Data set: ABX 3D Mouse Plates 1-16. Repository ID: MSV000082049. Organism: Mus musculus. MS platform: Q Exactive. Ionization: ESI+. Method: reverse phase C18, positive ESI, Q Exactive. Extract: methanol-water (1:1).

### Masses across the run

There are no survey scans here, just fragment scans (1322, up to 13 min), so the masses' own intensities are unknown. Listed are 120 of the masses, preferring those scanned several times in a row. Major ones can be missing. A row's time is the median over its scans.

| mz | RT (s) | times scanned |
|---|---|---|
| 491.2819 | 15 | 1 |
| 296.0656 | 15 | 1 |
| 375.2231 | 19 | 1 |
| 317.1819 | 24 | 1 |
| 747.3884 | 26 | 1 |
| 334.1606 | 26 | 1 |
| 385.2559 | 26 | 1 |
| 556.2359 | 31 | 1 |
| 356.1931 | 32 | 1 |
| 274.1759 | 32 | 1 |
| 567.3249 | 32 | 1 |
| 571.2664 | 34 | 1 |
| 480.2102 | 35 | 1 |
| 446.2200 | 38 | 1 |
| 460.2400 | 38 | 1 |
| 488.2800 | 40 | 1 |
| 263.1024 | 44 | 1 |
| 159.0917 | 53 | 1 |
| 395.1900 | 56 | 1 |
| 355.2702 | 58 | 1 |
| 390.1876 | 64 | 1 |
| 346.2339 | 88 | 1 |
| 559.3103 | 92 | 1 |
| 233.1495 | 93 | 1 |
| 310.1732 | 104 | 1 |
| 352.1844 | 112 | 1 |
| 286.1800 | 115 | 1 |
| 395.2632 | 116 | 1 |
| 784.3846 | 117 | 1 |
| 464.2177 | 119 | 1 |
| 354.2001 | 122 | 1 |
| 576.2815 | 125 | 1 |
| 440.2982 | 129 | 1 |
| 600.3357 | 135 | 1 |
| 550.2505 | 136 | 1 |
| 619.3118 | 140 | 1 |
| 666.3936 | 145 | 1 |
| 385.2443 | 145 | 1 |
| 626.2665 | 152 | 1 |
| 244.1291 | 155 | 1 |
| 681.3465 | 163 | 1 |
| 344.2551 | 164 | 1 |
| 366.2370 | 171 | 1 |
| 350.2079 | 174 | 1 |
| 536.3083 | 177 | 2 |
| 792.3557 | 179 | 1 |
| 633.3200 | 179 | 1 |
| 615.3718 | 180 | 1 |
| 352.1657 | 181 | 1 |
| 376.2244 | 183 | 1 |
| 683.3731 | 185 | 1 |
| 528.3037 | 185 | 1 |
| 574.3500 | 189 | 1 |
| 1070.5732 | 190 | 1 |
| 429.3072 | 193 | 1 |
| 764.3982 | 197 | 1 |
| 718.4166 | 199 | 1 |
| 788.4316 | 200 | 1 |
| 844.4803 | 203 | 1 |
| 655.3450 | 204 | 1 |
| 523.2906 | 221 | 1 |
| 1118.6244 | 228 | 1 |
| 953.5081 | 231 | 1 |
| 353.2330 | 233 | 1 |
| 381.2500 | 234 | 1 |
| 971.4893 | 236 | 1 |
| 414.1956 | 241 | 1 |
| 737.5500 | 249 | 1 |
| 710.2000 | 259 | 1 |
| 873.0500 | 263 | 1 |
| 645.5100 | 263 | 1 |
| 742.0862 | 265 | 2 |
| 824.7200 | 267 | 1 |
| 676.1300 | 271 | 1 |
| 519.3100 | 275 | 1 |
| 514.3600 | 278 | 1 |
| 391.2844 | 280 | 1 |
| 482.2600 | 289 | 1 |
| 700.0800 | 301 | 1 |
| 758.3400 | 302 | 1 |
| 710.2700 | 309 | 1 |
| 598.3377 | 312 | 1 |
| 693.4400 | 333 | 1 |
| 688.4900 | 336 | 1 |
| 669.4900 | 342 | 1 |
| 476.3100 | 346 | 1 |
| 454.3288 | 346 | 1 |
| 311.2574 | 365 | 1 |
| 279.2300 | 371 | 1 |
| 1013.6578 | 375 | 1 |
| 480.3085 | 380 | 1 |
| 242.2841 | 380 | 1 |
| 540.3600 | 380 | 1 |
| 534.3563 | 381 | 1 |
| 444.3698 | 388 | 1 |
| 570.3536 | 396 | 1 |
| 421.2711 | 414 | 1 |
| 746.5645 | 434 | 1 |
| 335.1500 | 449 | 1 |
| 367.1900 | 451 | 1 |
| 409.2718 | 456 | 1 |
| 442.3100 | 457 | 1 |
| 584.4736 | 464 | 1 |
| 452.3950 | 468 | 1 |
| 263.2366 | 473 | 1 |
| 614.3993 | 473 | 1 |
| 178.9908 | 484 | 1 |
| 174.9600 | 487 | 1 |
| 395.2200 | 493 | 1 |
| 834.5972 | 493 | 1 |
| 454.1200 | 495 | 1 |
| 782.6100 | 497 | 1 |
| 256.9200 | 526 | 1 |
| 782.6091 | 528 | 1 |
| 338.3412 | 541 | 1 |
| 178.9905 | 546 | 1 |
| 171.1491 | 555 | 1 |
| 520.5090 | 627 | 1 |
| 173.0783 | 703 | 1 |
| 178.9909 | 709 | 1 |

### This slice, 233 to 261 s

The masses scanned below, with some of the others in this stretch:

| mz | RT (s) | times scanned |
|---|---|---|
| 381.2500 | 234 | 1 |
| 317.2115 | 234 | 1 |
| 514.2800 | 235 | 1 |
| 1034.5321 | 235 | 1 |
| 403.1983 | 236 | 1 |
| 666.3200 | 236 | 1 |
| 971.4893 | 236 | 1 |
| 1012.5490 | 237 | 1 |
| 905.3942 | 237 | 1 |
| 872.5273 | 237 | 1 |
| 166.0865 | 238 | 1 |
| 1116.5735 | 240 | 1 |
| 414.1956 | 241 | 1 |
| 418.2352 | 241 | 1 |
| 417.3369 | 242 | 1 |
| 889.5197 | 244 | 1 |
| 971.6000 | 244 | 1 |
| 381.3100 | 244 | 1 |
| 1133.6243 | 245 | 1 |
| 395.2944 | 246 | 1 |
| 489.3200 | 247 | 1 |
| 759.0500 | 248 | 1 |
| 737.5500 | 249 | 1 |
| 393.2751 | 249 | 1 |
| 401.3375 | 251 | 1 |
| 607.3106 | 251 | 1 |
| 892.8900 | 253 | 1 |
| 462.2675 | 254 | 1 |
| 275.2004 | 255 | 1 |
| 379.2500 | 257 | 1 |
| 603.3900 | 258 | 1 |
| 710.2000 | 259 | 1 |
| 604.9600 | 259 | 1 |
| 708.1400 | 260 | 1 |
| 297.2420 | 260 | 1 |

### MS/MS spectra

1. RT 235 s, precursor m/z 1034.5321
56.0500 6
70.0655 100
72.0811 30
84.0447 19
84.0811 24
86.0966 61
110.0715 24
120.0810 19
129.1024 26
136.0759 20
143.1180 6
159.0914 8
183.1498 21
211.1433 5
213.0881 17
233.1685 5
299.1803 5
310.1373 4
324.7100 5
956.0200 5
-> By mass alone: 159.0914 C10H11N2+, 143.1180 C7H15N2O+, 136.0759 C8H10NO+, 120.0810 C8H10N+, 110.0715 C5H8N3+, 86.0966 C5H12N+, 84.0811 C5H10N+, 84.0447 C4H6NO+, 72.0811 C4H10N+, 70.0655 C4H8N+, 56.0500 C3H6N+. Possible markers: 136.0759 (tyrosine immonium), 120.0810 (phenylalanine immonium), 110.0715 (histidine immonium).

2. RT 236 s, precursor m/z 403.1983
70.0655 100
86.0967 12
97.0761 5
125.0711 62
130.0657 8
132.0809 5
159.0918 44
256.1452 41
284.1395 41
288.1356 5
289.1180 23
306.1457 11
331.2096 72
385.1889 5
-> Tentatively CC(O)C(NC(=O)C(Cc1c[nH]c2ccccc12)NC(=O)C1CCCN1)C(=O)O or a related isomer (C20H26N4O5, [M+H]+). Estimated probability 0.53. Class: Carboxylic acids and derivatives.
Fragment ions: 385.1889 = C20H25N4O4+; 306.1457 = C15H20N3O4+; 289.1180 = C15H17N2O4+; 288.1356 = C15H18N3O3+; 284.1395 = C16H18N3O2+; 256.1452 = C15H18N3O+; 159.0918 = C10H11N2+; 132.0809 = C9H10N+; 130.0657 = C9H8N+; 125.0711 = C6H9N2O+; 97.0761 = C5H9N2+; 86.0967 = C5H12N+; 70.0655 = C4H8N+
Candidates for C20H26N4O5 [M+H]+, with the chance of each: 43% CC(O)C(NC(=O)C(Cc1c[nH]c2ccccc12)NC(=O)C1CCCN1)C(=O)O; 57% not listed

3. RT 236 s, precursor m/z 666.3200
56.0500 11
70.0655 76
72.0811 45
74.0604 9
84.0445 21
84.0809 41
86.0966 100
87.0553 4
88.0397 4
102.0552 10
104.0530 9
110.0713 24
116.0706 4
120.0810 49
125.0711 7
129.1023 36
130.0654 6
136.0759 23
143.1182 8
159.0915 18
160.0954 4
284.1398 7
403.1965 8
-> By mass alone: 159.0915 C10H11N2+, 143.1182 C7H15N2O+, 136.0759 C8H10NO+, 130.0654 C9H8N+, 125.0711 C6H9N2O+, 120.0810 C8H10N+, 110.0713 C5H8N3+, 102.0552 C4H8NO2+, 86.0966 C5H12N+, 84.0809 C5H10N+, 84.0445 C4H6NO+, 74.0604 C3H8NO+, 72.0811 C4H10N+, 70.0655 C4H8N+, 56.0500 C3H6N+. Possible markers: 159.0915 (tryptophan immonium), 136.0759 (tyrosine immonium), 120.0810 (phenylalanine immonium). Candidate ion formulas, none certain: C27H48N5O14+, score 0.09.

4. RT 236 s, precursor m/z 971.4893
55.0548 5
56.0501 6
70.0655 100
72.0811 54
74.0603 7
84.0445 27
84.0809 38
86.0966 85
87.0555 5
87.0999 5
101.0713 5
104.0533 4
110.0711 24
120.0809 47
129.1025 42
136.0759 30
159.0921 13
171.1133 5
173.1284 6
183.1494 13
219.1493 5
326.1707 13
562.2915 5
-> C50H67N8O12+; most likely C50H66N8O12 as [M+H]+. No structure assigned. Estimated probability 0.78.
Fragment ions: 326.1707 = C15H24N3O5+; 219.1493 = C13H19N2O+; 183.1494 = C10H19N2O+; 173.1284 = C8H17N2O2+; 171.1133 = C8H15N2O2+; 159.0921 = C10H11N2+; 136.0759 = C8H10NO+; 120.0809 = C8H10N+; 110.0711 = C5H8N3+; 101.0713 = C4H9N2O+; 87.0555 = C3H7N2O+; 86.0966 = C5H12N+; 84.0809 = C5H10N+; 84.0445 = C4H6NO+; 74.0603 = C3H8NO+; 72.0811 = C4H10N+; 70.0655 = C4H8N+; 56.0501 = C3H6N+; 55.0548 = C4H7+

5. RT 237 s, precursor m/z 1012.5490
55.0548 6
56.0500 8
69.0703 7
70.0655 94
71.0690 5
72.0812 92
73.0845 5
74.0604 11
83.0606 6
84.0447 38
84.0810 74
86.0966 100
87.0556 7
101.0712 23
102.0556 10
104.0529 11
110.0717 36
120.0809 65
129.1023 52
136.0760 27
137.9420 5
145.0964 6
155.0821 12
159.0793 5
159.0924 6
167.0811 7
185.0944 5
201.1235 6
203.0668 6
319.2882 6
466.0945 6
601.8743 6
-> C51H75N9NaO11+; most likely C51H75N9O11 as [M+Na]+. No structure assigned. Estimated probability 0.86. Class: Polypeptides. This ion alone may not settle the call.
Fragment ions: 203.0668 = C7H11N2O5+; 201.1235 = C9H17N2O3+; 185.0944 = C11H14NaO+; 167.0811 = C8H11N2O2+; 159.0924 = C10H11N2+; 155.0821 = C7H11N2O2+; 136.0760 = C8H10NO+; 120.0809 = C8H10N+; 110.0717 = C5H8N3+; 102.0556 = C4H8NO2+; 101.0712 = C4H9N2O+; 87.0556 = C3H7N2O+; 86.0966 = C5H12N+; 84.0810 = C5H10N+; 84.0447 = C4H6NO+; 83.0606 = C4H7N2+; 74.0604 = C3H8NO+; 72.0812 = C4H10N+; 70.0655 = C4H8N+; 69.0703 = C5H9+; 56.0500 = C3H6N+; 55.0548 = C4H7+

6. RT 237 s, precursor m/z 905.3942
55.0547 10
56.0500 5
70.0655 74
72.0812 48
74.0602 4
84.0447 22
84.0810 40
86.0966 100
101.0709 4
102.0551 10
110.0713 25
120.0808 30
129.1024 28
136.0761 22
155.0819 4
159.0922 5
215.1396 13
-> By mass alone: 136.0761 C8H10NO+, 120.0808 C8H10N+, 110.0713 C5H8N3+, 102.0551 C4H8NO2+, 86.0966 C5H12N+, 84.0810 C5H10N+, 84.0447 C4H6NO+, 72.0812 C4H10N+, 70.0655 C4H8N+, 56.0500 C3H6N+, 55.0547 C4H7+. Possible markers: 136.0761 (tyrosine immonium), 120.0808 (phenylalanine immonium), 110.0713 (histidine immonium).

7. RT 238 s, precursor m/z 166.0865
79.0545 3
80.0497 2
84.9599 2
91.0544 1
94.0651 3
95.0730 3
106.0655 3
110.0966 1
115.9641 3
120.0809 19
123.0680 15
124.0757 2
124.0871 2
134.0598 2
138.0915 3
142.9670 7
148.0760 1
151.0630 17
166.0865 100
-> The ion is C9H12NO2+. Estimated probability 0.99.
Fragment ions: 166.0865 = C9H12NO2+ precursor; 151.0630 = C8H9NO2+•; 148.0760 = C9H10NO+; 138.0915 = C8H12NO+; 134.0598 = C8H8NO+; 124.0757 = C7H10NO+; 123.0680 = C7H9NO+•; 120.0809 = C8H10N+; 110.0966 = C7H12N+; 106.0655 = C7H8N+; 94.0651 = C6H8N+; 91.0544 = C7H7+; 80.0497 = C5H6N+; 79.0545 = C6H7+

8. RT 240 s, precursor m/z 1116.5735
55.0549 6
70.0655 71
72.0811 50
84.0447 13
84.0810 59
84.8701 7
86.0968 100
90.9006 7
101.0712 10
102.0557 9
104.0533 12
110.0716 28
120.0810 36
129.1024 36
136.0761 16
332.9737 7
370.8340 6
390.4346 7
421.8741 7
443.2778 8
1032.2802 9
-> By mass alone: 136.0761 C8H10NO+, 120.0810 C8H10N+, 110.0716 C5H8N3+, 102.0557 C4H8NO2+, 101.0712 C4H9N2O+, 86.0968 C5H12N+, 84.0810 C5H10N+, 84.0447 C4H6NO+, 72.0811 C4H10N+, 70.0655 C4H8N+, 55.0549 C4H7+. Possible markers: 136.0761 (tyrosine immonium), 120.0810 (phenylalanine immonium), 110.0716 (histidine immonium).

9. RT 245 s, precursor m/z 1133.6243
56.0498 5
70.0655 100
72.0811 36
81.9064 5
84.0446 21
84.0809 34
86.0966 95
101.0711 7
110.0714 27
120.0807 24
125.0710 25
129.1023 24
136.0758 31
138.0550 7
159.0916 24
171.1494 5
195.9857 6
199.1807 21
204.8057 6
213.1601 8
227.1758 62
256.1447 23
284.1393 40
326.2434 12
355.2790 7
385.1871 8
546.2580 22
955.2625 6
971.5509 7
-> By mass alone: 171.1494 C9H19N2O+, 159.0916 C10H11N2+, 138.0550 C7H8NO2+, 136.0758 C8H10NO+, 125.0710 C6H9N2O+, 120.0807 C8H10N+, 110.0714 C5H8N3+, 101.0711 C4H9N2O+, 86.0966 C5H12N+, 84.0809 C5H10N+, 84.0446 C4H6NO+, 72.0811 C4H10N+, 70.0655 C4H8N+, 56.0498 C3H6N+. Possible markers: 159.0916 (tryptophan immonium), 136.0758 (tyrosine immonium), 120.0807 (phenylalanine immonium).

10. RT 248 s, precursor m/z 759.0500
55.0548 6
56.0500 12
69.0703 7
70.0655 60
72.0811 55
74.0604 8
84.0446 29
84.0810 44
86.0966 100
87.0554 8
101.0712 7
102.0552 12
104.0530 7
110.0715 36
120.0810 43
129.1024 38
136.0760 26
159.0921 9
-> By mass alone: 159.0921 C10H11N2+, 136.0760 C8H10NO+, 120.0810 C8H10N+, 110.0715 C5H8N3+, 102.0552 C4H8NO2+, 101.0712 C4H9N2O+, 87.0554 C3H7N2O+, 86.0966 C5H12N+, 84.0810 C5H10N+, 84.0446 C4H6NO+, 74.0604 C3H8NO+, 72.0811 C4H10N+, 70.0655 C4H8N+, 69.0703 C5H9+, 56.0500 C3H6N+, 55.0548 C4H7+. Possible markers: 136.0760 (tyrosine immonium), 120.0810 (phenylalanine immonium), 110.0715 (histidine immonium).

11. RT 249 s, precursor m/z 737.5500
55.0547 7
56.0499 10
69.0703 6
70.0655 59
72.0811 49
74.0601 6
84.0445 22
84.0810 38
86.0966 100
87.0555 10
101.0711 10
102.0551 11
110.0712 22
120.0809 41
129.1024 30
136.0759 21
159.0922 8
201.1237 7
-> By mass alone: 159.0922 C10H11N2+, 136.0759 C8H10NO+, 120.0809 C8H10N+, 110.0712 C5H8N3+, 102.0551 C4H8NO2+, 101.0711 C4H9N2O+, 87.0555 C3H7N2O+, 86.0966 C5H12N+, 84.0810 C5H10N+, 84.0445 C4H6NO+, 74.0601 C3H8NO+, 72.0811 C4H10N+, 70.0655 C4H8N+, 69.0703 C5H9+, 56.0499 C3H6N+, 55.0547 C4H7+. Possible markers: 136.0759 (tyrosine immonium), 120.0809 (phenylalanine immonium), 110.0712 (histidine immonium).

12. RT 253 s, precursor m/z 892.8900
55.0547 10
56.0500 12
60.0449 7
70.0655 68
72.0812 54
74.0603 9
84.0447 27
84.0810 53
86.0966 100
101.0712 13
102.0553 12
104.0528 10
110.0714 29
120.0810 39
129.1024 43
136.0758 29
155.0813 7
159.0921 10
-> By mass alone: 159.0921 C10H11N2+, 136.0758 C8H10NO+, 120.0810 C8H10N+, 110.0714 C5H8N3+, 102.0553 C4H8NO2+, 101.0712 C4H9N2O+, 86.0966 C5H12N+, 84.0810 C5H10N+, 84.0447 C4H6NO+, 74.0603 C3H8NO+, 72.0812 C4H10N+, 70.0655 C4H8N+, 60.0449 C2H6NO+, 56.0500 C3H6N+, 55.0547 C4H7+. Possible markers: 136.0758 (tyrosine immonium), 120.0810 (phenylalanine immonium), 110.0714 (histidine immonium).

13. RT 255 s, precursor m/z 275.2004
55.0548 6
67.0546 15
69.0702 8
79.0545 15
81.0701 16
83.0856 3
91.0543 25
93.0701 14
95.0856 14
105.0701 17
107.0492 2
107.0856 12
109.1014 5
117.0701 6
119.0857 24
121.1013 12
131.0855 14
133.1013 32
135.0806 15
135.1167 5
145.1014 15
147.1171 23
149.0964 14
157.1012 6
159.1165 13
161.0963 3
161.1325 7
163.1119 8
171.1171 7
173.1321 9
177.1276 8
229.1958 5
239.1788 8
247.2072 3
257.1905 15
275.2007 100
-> The ion is C18H27O2+. Estimated probability 1.00.
Fragment ions: 275.2007 = C18H27O2+ precursor; 257.1905 = C18H25O+; 239.1788 = C18H23+; 229.1958 = C17H25+; 177.1276 = C12H17O+; 173.1321 = C13H17+; 171.1171 = C13H15+; 163.1119 = C11H15O+; 161.1325 = C12H17+; 161.0963 = C11H13O+; 159.1165 = C12H15+; 157.1012 = C12H13+; 149.0964 = C10H13O+; 147.1171 = C11H15+; 145.1014 = C11H13+; 135.1167 = C10H15+; 135.0806 = C9H11O+; 133.1013 = C10H13+; 131.0855 = C10H11+; 121.1013 = C9H13+; 119.0857 = C9H11+; 117.0701 = C9H9+; 109.1014 = C8H13+; 107.0856 = C8H11+; 107.0492 = C7H7O+; 105.0701 = C8H9+; 95.0856 = C7H11+; 93.0701 = C7H9+; 91.0543 = C7H7+; 83.0856 = C6H11+; 81.0701 = C6H9+; 79.0545 = C6H7+; 69.0702 = C5H9+; 67.0546 = C5H7+; 55.0548 = C4H7+

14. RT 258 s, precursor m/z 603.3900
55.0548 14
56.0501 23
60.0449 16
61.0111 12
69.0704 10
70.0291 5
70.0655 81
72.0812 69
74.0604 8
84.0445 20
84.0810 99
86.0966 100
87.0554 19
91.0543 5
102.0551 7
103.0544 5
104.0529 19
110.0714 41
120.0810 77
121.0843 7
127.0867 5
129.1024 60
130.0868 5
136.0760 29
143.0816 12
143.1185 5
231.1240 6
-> The ion is C31H51N6O6+. Estimated probability 0.99.
Fragment ions: 143.1185 = C7H15N2O+; 143.0816 = C6H11N2O2+; 136.0760 = C8H10NO+; 130.0868 = C6H12NO2+; 127.0867 = C6H11N2O+; 120.0810 = C8H10N+; 110.0714 = C5H8N3+; 103.0544 = C8H7+; 102.0551 = C4H8NO2+; 91.0543 = C7H7+; 87.0554 = C3H7N2O+; 86.0966 = C5H12N+; 84.0810 = C5H10N+; 84.0445 = C4H6NO+; 74.0604 = C3H8NO+; 72.0812 = C4H10N+; 70.0655 = C4H8N+; 70.0291 = C3H4NO+; 69.0704 = C5H9+; 60.0449 = C2H6NO+; 56.0501 = C3H6N+; 55.0548 = C4H7+

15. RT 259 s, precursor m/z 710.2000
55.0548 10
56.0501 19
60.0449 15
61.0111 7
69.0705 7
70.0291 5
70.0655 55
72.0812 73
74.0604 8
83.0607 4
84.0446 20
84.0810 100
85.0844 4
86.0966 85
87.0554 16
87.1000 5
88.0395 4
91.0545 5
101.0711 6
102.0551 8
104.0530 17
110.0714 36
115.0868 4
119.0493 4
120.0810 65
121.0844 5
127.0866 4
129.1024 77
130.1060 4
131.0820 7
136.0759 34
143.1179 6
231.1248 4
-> By mass alone: 143.1179 C7H15N2O+, 136.0759 C8H10NO+, 131.0820 C5H11N2O2+, 120.0810 C8H10N+, 110.0714 C5H8N3+, 102.0551 C4H8NO2+, 101.0711 C4H9N2O+, 91.0545 C7H7+, 87.0554 C3H7N2O+, 86.0966 C5H12N+, 84.0810 C5H10N+, 84.0446 C4H6NO+, 74.0604 C3H8NO+, 72.0812 C4H10N+, 70.0655 C4H8N+, 69.0705 C5H9+, 60.0449 C2H6NO+, 56.0501 C3H6N+, 55.0548 C4H7+. Possible markers: 136.0759 (tyrosine immonium), 120.0810 (phenylalanine immonium), 110.0714 (histidine immonium).

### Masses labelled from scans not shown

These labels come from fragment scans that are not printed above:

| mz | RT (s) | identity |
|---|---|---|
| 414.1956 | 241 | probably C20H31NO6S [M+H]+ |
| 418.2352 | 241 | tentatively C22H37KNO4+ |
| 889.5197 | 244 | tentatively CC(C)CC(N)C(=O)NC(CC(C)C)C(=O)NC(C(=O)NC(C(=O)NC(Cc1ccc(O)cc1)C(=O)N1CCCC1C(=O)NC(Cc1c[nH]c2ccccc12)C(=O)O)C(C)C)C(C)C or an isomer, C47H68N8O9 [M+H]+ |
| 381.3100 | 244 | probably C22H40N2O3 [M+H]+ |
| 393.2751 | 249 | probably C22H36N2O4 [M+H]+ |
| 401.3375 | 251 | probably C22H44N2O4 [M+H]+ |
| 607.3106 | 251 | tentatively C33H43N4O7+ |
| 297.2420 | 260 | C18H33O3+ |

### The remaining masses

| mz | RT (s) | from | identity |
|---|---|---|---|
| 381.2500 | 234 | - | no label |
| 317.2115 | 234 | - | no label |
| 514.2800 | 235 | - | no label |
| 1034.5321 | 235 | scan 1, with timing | probably [M+2Na-H]+ of the molecule that gives 1012.5490 (C51H75N9O11) |
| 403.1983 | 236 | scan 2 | tentatively CC(O)C(NC(=O)C(Cc1c[nH]c2ccccc12)NC(=O)C1CCCN1)C(=O)O or an isomer, C20H26N4O5 [M+H]+ |
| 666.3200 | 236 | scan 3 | no label |
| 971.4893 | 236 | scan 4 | probably C50H66N8O12 [M+H]+ |
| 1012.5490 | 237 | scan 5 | probably C51H75N9O11 [M+Na]+ |
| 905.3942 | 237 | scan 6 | no label |
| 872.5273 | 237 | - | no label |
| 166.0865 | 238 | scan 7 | C9H12NO2+ |
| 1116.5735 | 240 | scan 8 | no label |
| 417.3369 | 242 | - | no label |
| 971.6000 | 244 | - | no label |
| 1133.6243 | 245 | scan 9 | no label |
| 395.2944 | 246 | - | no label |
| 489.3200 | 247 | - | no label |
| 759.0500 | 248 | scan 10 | no label |
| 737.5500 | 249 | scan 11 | no label |
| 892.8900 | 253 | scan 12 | no label |
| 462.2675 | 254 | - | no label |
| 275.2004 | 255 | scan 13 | C18H27O2+ |
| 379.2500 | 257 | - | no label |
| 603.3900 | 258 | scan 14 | C31H51N6O6+ |
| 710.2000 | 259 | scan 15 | no label |
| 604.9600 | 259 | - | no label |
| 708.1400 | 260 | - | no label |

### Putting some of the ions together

- At 237 s, 2 masses probably come from one molecule, C51H75N9O11: 1012.5490 [M+Na]+ and 1034.5321 [M+2Na-H]+.